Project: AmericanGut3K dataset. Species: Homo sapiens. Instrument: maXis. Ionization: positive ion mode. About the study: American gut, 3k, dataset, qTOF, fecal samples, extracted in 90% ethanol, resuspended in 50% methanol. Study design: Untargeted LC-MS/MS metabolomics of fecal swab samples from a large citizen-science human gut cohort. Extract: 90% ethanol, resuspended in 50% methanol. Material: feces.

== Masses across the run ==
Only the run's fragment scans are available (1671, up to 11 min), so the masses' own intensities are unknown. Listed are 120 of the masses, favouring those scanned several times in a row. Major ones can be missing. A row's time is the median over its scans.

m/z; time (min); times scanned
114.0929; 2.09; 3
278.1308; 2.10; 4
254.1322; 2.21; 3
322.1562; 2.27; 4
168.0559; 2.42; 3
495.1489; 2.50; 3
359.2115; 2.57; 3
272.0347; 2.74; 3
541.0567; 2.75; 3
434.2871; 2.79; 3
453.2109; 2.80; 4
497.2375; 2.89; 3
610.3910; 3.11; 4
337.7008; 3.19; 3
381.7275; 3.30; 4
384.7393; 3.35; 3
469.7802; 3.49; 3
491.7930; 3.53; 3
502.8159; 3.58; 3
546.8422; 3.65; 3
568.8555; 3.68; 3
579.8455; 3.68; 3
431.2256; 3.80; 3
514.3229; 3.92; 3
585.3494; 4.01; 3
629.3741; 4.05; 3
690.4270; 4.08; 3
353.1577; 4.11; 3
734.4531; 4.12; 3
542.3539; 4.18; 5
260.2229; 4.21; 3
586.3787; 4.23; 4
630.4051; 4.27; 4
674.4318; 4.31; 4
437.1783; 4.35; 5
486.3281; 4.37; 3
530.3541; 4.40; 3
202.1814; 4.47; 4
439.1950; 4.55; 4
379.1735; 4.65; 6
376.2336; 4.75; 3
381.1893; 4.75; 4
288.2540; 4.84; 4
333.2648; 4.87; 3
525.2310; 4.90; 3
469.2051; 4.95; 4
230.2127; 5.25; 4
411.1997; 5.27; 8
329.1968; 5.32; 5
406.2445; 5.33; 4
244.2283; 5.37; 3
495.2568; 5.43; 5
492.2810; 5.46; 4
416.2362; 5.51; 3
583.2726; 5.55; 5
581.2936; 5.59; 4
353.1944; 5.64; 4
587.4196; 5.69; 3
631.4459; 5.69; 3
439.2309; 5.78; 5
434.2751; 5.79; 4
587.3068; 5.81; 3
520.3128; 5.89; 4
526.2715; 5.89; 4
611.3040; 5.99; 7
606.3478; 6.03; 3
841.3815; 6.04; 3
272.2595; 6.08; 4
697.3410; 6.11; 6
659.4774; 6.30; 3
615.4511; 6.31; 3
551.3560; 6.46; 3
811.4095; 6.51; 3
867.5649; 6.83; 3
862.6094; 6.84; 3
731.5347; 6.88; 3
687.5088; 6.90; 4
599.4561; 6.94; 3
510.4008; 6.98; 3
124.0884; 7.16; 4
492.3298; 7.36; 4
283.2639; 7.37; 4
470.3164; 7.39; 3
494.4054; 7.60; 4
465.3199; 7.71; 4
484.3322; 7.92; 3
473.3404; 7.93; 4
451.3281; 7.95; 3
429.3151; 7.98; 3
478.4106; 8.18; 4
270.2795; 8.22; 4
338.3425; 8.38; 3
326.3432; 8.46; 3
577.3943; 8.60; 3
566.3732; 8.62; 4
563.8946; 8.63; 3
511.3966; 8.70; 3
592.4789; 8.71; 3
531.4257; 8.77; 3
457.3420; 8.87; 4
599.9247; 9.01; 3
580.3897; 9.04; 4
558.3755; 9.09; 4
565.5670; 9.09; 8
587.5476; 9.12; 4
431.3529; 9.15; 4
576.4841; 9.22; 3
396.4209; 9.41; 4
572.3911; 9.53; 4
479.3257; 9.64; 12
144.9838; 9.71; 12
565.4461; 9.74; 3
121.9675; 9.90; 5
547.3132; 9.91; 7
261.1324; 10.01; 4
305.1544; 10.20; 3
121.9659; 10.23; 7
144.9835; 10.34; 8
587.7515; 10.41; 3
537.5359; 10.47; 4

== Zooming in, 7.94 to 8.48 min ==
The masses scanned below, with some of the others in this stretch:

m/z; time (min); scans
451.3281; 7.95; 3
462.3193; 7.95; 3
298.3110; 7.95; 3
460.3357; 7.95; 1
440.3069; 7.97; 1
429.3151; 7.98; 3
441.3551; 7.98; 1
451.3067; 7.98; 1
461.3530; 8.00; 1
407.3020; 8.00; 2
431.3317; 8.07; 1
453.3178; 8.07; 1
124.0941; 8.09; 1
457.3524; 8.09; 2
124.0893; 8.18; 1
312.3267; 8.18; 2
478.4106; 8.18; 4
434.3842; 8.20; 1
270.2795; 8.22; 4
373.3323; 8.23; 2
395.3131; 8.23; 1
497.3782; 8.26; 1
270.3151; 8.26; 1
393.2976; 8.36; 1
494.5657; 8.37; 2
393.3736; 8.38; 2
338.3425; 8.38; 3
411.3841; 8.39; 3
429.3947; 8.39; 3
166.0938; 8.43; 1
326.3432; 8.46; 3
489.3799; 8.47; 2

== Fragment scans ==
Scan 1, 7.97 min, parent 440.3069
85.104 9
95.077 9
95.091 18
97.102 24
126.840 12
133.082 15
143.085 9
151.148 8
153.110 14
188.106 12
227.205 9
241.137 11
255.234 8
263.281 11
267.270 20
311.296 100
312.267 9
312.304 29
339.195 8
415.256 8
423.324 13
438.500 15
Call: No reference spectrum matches. Formula: undetermined. Low-mass fragments fit 151.148 C11H19+, 143.085 C11H11+.

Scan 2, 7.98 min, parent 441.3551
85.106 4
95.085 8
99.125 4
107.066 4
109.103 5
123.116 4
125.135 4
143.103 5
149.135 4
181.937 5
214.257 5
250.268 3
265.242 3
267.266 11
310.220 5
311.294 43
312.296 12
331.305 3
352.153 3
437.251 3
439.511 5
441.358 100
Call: Ion formula probably C26H49O5+. This scan alone may not settle the call. Confidence 0.69.
Fragment ions:
- 95.085: C7H11+
- 123.116: C9H15+
- 267.266: C18H35O+
- 311.294: C20H39O2+
- 441.358: C26H49O5+ precursor
Structure candidates for C26H48O5 [M+H]+, most likely first:
- 2-[2-(2-methylprop-2-enoyloxy)ethoxy]ethyl octadecanoate, C=C(C)C(=O)OCCOCCOC(=O)CCCCCCCCCCCCCCCCC: 0.13
- not listed: 0.87

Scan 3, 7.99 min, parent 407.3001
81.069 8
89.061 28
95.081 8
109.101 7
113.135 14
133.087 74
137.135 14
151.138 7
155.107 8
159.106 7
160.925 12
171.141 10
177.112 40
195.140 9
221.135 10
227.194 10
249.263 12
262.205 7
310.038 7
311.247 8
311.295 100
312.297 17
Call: Ion C21H43O7+, likely [M+H]+ of C21H42O7; structure open.

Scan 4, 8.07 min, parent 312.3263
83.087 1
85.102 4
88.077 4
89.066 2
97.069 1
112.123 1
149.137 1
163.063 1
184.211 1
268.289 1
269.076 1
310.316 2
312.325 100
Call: Ion formula probably C20H42NO+.

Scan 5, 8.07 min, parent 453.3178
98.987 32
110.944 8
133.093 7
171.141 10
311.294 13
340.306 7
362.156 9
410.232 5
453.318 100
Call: The ion is C24H46NaO6+. This ion alone may not settle the call.

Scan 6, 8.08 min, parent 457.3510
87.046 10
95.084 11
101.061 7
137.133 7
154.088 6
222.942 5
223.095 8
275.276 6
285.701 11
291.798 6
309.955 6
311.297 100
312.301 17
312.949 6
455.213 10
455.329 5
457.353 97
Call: Ion formula probably C26H49O6+. This scan alone may not settle the call.

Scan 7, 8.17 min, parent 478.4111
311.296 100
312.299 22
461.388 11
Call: The ion is C26H56NO6+. Much of the strong signal is not assigned to this ion.

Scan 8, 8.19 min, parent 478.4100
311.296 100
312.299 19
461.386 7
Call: The ion is C26H56NO6+. Much of the strong signal is not assigned to this ion.

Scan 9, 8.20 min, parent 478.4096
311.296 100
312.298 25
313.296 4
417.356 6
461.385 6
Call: The ion is C26H56NO6+. Much of the strong signal is not assigned to this ion.

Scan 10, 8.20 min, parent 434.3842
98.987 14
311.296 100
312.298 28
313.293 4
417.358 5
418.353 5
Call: The ion is C24H52NO5+. Much of the strong signal is not assigned to this ion.

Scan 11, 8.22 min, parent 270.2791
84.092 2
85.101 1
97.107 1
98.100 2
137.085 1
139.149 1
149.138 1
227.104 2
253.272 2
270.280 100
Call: Ion formula probably C17H36NO+.

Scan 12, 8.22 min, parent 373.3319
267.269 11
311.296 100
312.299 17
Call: The ion is C22H45O4+. This scan alone may not settle the call.

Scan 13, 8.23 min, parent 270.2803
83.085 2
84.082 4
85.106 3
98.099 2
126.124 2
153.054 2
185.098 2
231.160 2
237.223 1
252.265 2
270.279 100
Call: Ion formula probably C17H36NO+.

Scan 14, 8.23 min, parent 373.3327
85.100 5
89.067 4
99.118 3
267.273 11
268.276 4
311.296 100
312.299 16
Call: The ion is C22H45O4+. This scan alone may not settle the call.

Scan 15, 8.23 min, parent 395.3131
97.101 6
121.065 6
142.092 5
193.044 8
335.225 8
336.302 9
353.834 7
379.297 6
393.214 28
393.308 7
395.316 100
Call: Ion formula probably C24H43O4+. This scan alone may not settle the call.

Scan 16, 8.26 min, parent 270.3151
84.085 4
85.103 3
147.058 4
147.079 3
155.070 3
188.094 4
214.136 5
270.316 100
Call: Ion formula probably C18H40N+.

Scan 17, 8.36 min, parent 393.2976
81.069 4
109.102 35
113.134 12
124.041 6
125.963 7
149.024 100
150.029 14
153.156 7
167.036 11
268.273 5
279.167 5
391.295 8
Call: Ion formula probably C24H41O4+. This scan alone may not settle the call. Confidence 0.74.
Fragment ions:
- 81.069: C6H9+
- 149.024: C8H5O3+

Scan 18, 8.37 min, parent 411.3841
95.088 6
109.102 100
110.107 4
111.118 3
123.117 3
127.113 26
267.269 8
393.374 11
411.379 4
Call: The ion is C26H51O3+. This scan alone may not settle the call.

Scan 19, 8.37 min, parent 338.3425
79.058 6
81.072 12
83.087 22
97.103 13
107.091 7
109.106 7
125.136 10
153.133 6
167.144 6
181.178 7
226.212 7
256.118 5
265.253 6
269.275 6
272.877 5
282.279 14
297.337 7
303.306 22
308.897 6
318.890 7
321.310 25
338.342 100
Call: The ion is C22H44NO+.

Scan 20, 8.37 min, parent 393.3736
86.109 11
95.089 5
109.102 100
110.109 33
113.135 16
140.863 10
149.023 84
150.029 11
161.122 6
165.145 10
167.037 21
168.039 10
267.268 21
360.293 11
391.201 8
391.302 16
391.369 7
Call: Ion formula probably C26H49O2+. This scan alone may not settle the call.

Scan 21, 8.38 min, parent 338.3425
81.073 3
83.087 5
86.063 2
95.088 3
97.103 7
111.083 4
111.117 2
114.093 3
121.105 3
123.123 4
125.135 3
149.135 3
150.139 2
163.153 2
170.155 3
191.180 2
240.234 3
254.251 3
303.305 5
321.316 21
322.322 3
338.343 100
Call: The ion is C22H44NO+. This scan alone may not settle the call.

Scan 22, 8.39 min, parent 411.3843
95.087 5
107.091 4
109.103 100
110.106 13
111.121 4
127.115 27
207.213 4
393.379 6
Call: The ion is C26H51O3+. This scan alone may not settle the call. Much of the strong signal is not assigned to this ion.

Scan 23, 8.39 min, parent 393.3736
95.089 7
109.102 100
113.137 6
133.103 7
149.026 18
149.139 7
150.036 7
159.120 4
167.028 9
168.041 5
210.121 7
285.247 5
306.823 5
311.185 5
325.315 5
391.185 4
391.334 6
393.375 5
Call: The ion is C26H49O2+. This scan alone may not settle the call.

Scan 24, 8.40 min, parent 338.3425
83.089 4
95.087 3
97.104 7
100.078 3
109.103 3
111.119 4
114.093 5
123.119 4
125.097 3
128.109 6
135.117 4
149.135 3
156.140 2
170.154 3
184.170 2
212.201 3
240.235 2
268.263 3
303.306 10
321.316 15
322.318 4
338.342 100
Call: The ion is C22H44NO+. This scan alone may not settle the call.

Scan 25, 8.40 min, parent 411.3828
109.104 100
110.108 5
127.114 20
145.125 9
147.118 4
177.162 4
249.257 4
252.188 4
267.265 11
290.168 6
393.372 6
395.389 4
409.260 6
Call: The ion is C26H51O3+. This scan alone may not settle the call. Much of the strong signal is not assigned to this ion.

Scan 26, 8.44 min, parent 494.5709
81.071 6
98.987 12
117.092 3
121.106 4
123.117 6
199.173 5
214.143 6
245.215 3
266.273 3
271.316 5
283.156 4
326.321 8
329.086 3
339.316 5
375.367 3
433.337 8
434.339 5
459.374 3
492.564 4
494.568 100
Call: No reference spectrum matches. Formula: undetermined. Low-mass fragments fit 123.117 C9H15+, 117.092 C6H13O2+.

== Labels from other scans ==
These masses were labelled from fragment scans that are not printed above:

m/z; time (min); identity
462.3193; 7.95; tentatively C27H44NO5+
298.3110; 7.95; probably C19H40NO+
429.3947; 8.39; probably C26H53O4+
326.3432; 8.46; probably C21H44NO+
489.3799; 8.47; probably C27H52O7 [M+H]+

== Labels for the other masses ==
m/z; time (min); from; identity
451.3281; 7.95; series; probably a PEG-type polymer or detergent, in a series with steps of C2H4O
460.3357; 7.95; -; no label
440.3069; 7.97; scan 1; no label
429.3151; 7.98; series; probably a PEG-type polymer or detergent, in a series with steps of C2H4O
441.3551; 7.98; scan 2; tentatively C26H49O5+
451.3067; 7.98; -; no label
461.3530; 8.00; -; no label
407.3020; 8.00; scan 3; probably C21H42O7 [M+H]+, in a PEG-type series, so probably a contaminant
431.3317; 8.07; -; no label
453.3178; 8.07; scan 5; probably C24H46NaO6+
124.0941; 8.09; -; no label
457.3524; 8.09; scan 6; tentatively C26H49O6+
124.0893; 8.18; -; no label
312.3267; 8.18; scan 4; tentatively C20H42NO+
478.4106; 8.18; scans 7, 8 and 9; probably C26H56NO6+ (the spectrum may be mixed)
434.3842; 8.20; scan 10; probably C24H52NO5+ (the spectrum may be mixed)
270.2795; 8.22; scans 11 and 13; tentatively C17H36NO+
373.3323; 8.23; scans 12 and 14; probably C22H45O4+
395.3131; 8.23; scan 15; tentatively C24H43O4+
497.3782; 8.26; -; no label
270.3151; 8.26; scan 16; tentatively C18H40N+
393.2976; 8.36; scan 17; tentatively C24H41O4+
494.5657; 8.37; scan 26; no label
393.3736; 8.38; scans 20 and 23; tentatively C26H49O2+
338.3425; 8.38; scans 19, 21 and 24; probably C22H44NO+
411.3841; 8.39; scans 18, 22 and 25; probably C26H51O3+
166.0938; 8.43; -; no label